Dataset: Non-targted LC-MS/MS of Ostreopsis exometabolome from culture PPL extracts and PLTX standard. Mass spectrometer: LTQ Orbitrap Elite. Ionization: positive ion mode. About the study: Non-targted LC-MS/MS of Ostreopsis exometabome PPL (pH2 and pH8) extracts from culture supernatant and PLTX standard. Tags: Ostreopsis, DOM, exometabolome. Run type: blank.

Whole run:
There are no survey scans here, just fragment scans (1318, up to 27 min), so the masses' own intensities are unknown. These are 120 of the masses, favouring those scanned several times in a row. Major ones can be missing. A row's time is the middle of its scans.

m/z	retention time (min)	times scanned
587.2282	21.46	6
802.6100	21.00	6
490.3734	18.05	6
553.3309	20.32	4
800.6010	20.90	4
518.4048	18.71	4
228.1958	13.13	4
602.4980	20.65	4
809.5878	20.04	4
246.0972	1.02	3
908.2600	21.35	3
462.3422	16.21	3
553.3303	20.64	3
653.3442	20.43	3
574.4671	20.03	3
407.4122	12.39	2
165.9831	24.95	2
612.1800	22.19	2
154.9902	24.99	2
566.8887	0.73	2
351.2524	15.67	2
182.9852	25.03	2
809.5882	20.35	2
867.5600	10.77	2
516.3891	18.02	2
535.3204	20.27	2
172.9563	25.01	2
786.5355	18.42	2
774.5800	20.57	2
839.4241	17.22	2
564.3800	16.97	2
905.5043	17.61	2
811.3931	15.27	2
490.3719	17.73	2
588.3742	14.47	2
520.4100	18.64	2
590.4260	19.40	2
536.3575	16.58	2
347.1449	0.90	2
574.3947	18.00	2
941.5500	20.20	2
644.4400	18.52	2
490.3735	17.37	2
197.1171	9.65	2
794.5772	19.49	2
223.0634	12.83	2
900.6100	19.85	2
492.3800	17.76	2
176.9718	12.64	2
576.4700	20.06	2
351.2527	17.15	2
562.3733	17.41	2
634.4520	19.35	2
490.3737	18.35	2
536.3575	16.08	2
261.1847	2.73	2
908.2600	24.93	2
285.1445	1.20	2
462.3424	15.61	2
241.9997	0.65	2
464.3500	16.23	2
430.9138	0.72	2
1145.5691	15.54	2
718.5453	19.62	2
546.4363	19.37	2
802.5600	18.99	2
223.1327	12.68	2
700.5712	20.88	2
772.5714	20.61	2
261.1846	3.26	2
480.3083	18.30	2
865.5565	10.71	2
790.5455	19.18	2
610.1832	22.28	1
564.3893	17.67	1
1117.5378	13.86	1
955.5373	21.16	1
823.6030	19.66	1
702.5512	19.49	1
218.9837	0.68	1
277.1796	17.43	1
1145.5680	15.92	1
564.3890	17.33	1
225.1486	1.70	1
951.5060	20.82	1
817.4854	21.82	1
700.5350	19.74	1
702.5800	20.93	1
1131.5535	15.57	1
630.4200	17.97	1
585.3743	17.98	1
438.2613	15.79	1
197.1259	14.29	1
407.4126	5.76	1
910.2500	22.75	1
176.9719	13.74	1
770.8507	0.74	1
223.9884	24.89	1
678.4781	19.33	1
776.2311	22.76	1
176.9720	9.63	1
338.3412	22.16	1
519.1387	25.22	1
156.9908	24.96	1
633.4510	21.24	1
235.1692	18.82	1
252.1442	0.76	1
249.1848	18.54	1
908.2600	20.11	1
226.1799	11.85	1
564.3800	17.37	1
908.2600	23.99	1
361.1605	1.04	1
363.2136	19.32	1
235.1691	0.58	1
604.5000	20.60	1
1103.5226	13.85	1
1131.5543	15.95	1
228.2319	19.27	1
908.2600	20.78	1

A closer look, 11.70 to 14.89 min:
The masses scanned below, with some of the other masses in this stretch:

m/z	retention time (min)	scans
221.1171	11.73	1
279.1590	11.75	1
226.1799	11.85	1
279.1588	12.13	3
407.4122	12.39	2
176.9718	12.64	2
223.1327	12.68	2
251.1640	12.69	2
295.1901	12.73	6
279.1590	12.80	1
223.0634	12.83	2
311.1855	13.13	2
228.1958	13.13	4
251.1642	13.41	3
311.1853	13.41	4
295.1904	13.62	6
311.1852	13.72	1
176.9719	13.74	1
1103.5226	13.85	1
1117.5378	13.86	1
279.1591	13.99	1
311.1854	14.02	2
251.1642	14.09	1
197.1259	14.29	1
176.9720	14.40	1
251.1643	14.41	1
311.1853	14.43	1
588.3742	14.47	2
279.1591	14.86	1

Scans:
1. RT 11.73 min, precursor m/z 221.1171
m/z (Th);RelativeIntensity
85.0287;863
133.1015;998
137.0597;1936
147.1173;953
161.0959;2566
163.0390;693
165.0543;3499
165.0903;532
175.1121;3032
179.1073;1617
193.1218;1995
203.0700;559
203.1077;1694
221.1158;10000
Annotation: Neutral losses: CO to 193.1218, CH2O2 to 175.1121, C4H8 to 165.0543, C2H4O2 to 161.0959. Ion C13H17O3+, likely [M+H]+ of C13H16O3; structure open.

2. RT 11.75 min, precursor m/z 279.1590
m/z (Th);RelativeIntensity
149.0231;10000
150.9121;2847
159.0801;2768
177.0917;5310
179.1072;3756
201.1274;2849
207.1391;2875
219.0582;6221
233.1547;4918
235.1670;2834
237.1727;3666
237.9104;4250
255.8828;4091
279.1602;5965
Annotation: The ion is C16H23O4+.

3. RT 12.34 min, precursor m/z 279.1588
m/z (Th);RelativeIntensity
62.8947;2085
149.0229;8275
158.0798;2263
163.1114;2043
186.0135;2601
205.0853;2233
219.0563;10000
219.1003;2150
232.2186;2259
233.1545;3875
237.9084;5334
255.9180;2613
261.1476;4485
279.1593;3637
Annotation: Neutral losses: H2O to 261.1476. Peaks explained: 261.1476 C16H21O3+, 205.0853 C12H13O3+, 149.0229 C8H5O3+. Ion C16H23O4+, likely [M+H]+ of C16H22O4; structure open.

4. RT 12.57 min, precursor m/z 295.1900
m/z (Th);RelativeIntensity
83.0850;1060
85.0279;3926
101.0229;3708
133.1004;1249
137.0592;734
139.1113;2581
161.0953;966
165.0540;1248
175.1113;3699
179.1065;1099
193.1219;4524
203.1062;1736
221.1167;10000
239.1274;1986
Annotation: Neutral losses: C4H8 to 239.1274. Fragments: 221.1167 C13H17O3+, 193.1219 C12H17O2+, 101.0229 C4H5O3+, 85.0279 C4H5O2+. Ion C17H27O4+, likely [M+H]+ of C17H26O4; structure open.

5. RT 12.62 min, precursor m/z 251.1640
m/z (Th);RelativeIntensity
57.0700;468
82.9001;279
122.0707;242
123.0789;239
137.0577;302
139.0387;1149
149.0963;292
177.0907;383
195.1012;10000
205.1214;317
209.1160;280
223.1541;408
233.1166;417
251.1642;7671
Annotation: Neutral losses: C4H8 to 195.1012. Assigned ions: 195.1012 C11H15O3+, 139.0387 C7H7O3+, 57.0700 C4H9+. [M+H]+ of C15H22O3; a weak lead is 3,5-Di-Tert-Butyl-4-Hydroxybenzoic Acid, CC(C)(C)c1cc(C(=O)O)cc(C(C)(C)C)c1O or something close to it. Likely class: Benzene and substituted derivatives.
Structure candidates for C15H22O3 [M+H]+, most likely first: 3,5-Di-Tert-Butyl-4-Hydroxybenzoic Acid, CC(C)(C)c1cc(C(=O)O)cc(C(C)(C)C)c1O 0.27 | other 0.73

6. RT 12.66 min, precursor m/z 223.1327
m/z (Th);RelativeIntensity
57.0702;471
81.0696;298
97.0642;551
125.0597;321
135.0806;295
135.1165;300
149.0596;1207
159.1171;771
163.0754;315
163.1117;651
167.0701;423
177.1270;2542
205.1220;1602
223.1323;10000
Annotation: Neutral losses: H2O to 205.1220, CH2O2 to 177.1270, C2H4O2 to 163.1117, CH2O2 + H2O to 159.1171. Ion C13H19O3+, likely [M+H]+ of C13H18O3; structure open. A better scan would help confirm this.
Structure candidates for C13H18O3 [M+H]+, most likely first: CC1(C)CC(=O)C2=C(C1)OC1(C)OCCC21 0.07 | 4,4,7,7-tetramethyl-6,8-dihydro-3H-chromene-2,5-dione, CC1(C)CC(=O)C2=C(C1)OC(=O)CC2(C)C 0.06 | other 0.87

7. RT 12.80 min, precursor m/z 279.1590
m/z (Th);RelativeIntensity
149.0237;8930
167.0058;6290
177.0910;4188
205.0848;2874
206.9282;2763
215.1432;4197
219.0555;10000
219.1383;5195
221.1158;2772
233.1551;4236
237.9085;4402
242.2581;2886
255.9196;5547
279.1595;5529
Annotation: Neutral losses: C2H4O2 to 219.1383, CH2O2 + H2O to 215.1432. Assigned ions: 219.1383 C14H19O2+, 215.1432 C15H19O+, 149.0237 C8H5O3+. Ion C16H23O4+, likely [M+H]+ of C16H22O4; structure open.

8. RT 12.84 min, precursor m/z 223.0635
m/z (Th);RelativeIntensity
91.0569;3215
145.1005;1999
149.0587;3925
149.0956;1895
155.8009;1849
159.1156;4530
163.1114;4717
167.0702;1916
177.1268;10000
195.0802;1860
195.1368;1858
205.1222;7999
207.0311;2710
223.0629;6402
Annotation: Small ions: 145.1005 C11H13+. No confident formula. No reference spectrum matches.

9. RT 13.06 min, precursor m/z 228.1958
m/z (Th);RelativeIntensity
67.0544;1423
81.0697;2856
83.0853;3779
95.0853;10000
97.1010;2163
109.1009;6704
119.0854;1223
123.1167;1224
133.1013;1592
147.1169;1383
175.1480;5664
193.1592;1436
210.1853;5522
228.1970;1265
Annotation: The ion is C13H26NO2+. Likely class: Fatty Acyls.

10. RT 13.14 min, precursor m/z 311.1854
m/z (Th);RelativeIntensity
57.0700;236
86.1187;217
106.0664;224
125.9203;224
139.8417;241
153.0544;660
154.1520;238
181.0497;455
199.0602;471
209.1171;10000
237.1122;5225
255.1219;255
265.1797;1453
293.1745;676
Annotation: Best ion formula, uncertain: C17H27O5+.

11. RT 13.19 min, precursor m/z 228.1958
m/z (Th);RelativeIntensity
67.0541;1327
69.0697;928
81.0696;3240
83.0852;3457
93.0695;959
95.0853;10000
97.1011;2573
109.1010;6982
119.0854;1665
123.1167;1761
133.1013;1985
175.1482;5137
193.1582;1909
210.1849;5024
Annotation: Assigned ions: 210.1849 C13H24NO+, 175.1482 C13H19+, 109.1010 C8H13+, 95.0853 C7H11+, 83.0852 C6H11+, 81.0696 C6H9+. The ion is C13H26NO2+. Likely class: Fatty Acyls.

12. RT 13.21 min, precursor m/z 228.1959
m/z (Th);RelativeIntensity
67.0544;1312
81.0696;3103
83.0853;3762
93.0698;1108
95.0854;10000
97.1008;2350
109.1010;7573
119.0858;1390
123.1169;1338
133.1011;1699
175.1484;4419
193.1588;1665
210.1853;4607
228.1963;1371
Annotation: The ion is C13H26NO2+. Likely class: Fatty Acyls.

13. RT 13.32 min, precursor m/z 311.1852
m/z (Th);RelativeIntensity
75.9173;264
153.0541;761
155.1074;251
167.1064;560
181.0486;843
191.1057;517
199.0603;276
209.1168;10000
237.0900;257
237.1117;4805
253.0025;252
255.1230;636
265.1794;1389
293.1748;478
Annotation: The ion is C17H27O5+.

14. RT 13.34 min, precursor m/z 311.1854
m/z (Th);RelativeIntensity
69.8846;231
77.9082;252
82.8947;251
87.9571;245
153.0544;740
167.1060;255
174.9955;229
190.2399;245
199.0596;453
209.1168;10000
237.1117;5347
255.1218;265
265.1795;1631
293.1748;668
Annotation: Best ion formula, uncertain: C17H27O5+.

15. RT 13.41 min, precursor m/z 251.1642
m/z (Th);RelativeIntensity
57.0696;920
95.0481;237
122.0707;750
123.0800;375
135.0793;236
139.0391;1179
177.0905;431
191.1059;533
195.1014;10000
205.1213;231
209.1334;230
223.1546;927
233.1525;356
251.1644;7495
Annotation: Neutral losses: C4H8 to 195.1014. [M+H]+ of C15H22O3; a weak lead is 3,5-Di-Tert-Butyl-4-Hydroxybenzoic Acid, CC(C)(C)c1cc(C(=O)O)cc(C(C)(C)C)c1O or something close to it. Likely class: Benzene and substituted derivatives.
Structure candidates for C15H22O3 [M+H]+, most likely first: 3,5-Di-Tert-Butyl-4-Hydroxybenzoic Acid, CC(C)(C)c1cc(C(=O)O)cc(C(C)(C)C)c1O 0.28 | other 0.72

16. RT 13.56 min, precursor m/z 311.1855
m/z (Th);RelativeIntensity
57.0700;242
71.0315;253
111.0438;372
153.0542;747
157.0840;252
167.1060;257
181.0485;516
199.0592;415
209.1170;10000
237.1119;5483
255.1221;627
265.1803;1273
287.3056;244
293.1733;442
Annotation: Assigned product ions: 237.1119 C13H17O4+, 209.1170 C12H17O3+, 153.0542 C8H9O3+. Best ion formula, uncertain: C17H27O5+.

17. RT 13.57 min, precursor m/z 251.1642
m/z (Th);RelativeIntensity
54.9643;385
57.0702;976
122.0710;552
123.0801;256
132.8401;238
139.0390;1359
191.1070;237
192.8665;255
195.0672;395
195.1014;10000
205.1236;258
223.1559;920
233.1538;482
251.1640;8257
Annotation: The ion is C15H23O3+. Another ion of the same compound would help confirm this.

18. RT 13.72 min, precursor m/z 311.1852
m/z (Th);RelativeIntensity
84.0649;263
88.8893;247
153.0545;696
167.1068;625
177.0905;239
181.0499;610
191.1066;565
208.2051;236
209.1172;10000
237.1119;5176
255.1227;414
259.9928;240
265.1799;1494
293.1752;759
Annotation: Ion C17H27O5+, likely [M+H]+ of C17H26O5; structure open.

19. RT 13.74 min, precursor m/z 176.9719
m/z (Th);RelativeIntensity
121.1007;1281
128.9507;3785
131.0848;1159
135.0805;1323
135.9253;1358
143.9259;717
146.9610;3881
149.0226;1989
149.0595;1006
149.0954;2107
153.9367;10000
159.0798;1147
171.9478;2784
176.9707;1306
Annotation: Reads as inorganic or metal-containing ion.

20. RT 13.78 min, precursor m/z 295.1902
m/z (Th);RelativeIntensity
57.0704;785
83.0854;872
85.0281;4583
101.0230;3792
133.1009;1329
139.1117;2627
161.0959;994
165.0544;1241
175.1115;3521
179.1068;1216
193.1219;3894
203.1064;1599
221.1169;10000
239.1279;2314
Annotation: Neutral losses: C4H8 to 239.1279. Ion C17H27O4+, likely [M+H]+ of C17H26O4; structure open.

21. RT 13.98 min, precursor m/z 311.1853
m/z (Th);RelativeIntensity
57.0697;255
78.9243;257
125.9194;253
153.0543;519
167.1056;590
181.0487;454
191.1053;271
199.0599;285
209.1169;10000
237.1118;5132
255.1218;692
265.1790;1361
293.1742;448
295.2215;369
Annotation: Fragment formulas: 265.1790 C16H25O3+, 255.1218 C13H19O5+, 237.1118 C13H17O4+, 209.1169 C12H17O3+, 167.1056 C10H15O2+, 153.0543 C8H9O3+. Best ion formula, uncertain: C17H27O5+.

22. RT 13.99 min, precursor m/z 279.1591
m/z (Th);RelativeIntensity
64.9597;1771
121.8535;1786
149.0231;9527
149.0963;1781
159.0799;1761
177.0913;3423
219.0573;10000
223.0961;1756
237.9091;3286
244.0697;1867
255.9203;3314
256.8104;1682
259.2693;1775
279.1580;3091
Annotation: Neutral losses: C4H8 to 223.0961. Fragment formulas: 177.0913 C11H13O2+, 159.0799 C11H11O+, 149.0963 C10H13O+, 149.0231 C8H5O3+. The ion is C16H23O4+.

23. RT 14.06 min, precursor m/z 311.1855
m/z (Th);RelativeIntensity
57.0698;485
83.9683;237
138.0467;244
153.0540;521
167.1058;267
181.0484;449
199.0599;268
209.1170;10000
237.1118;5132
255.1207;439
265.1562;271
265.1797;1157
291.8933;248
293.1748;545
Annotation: Best ion formula, uncertain: C17H27O5+.

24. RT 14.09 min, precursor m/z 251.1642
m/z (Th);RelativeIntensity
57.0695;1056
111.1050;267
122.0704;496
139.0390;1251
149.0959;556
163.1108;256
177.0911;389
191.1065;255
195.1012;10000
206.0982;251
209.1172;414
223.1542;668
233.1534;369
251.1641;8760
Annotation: The ion is C15H23O3+. Likely class: Benzene and substituted derivatives.

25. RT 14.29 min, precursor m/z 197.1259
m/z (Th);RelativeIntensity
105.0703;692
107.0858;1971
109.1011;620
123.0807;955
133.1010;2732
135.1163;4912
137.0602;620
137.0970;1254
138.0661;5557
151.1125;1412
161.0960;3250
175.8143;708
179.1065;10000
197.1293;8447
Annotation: Small ions: 138.0661 C6H8N3O+. No confident formula. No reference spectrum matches.

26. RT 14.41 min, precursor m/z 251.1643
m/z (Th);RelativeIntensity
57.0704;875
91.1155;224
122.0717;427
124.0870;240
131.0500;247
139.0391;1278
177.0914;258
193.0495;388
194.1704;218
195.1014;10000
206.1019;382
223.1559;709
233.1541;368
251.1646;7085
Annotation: Neutral losses: C4H8 to 195.1014. [M+H]+ of C15H22O3; a weak lead is 3,5-Di-Tert-Butyl-4-Hydroxybenzoic Acid, CC(C)(C)c1cc(C(=O)O)cc(C(C)(C)C)c1O or something close to it.
Structure candidates for C15H22O3 [M+H]+, most likely first: 3,5-Di-Tert-Butyl-4-Hydroxybenzoic Acid, CC(C)(C)c1cc(C(=O)O)cc(C(C)(C)C)c1O 0.28 | other 0.72

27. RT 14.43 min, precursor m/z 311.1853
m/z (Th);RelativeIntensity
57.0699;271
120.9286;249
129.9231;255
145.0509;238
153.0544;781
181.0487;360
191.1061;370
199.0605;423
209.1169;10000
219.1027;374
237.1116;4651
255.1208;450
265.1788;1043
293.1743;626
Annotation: Fragment formulas: 237.1116 C13H17O4+, 209.1169 C12H17O3+. Ion C17H27O5+, likely [M+H]+ of C17H26O5; structure open.

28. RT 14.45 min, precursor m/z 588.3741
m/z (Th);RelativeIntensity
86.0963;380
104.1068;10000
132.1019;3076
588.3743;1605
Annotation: Small ions: 132.1019 C6H14NO2+, 104.1068 C5H14NO+. Commonly read as 104.1068 (choline), though other structures fit. Formula candidates: C30H54NO10+ 0.86. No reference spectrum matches.

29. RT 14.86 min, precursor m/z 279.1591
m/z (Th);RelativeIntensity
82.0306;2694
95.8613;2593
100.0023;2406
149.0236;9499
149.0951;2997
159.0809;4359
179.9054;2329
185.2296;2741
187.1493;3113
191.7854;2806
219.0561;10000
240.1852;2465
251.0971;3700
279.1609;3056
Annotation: Ion C16H23O4+, likely [M+H]+ of C16H22O4; structure open.

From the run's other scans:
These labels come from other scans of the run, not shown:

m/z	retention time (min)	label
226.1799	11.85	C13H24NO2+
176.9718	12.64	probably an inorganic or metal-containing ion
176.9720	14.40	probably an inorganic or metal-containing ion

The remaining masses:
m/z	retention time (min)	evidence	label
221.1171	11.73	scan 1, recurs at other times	probably C13H16O3 [M+H]+ (perhaps background, or a peak's tail)
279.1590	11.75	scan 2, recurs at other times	probably C16H23O4+ (perhaps background, or a peak's tail)
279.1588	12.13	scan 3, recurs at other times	probably C16H22O4 [M+H]+ (perhaps background, or a peak's tail)
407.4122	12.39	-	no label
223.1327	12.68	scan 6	probably C13H18O3 [M+H]+
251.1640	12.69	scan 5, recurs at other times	tentatively 3,5-Di-Tert-Butyl-4-Hydroxybenzoic Acid or an isomer, C15H22O3 [M+H]+, usually a lab contaminant (perhaps background, or a peak's tail)
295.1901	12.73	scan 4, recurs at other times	probably C17H26O4 [M+H]+ (perhaps background, or a peak's tail)
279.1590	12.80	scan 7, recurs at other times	probably C16H22O4 [M+H]+ (perhaps background, or a peak's tail)
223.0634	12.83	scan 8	no label
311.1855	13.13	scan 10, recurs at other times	tentatively C17H27O5+ (perhaps background, or a peak's tail)
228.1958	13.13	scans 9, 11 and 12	C13H26NO2+
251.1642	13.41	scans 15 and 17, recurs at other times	tentatively 3,5-Di-Tert-Butyl-4-Hydroxybenzoic Acid or an isomer, C15H22O3 [M+H]+, usually a lab contaminant (perhaps background, or a peak's tail)
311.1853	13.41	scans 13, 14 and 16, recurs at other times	C17H27O5+ (perhaps background, or a peak's tail)
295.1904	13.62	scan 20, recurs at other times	probably C17H26O4 [M+H]+ (perhaps background, or a peak's tail)
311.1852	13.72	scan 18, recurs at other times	probably C17H26O5 [M+H]+ (perhaps background, or a peak's tail)
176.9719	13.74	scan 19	probably an inorganic or metal-containing ion
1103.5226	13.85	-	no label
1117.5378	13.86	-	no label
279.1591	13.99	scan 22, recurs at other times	probably C16H23O4+ (perhaps background, or a peak's tail)
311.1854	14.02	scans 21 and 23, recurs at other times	tentatively C17H27O5+ (perhaps background, or a peak's tail)
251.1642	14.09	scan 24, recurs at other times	C15H23O3+ (perhaps background, or a peak's tail)
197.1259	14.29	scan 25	no label
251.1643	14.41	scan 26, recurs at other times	tentatively 3,5-Di-Tert-Butyl-4-Hydroxybenzoic Acid or an isomer, C15H22O3 [M+H]+, usually a lab contaminant (perhaps background, or a peak's tail)
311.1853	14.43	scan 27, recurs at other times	probably C17H26O5 [M+H]+ (perhaps background, or a peak's tail)
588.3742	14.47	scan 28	no label
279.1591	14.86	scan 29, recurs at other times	probably C16H22O4 [M+H]+ (perhaps background, or a peak's tail)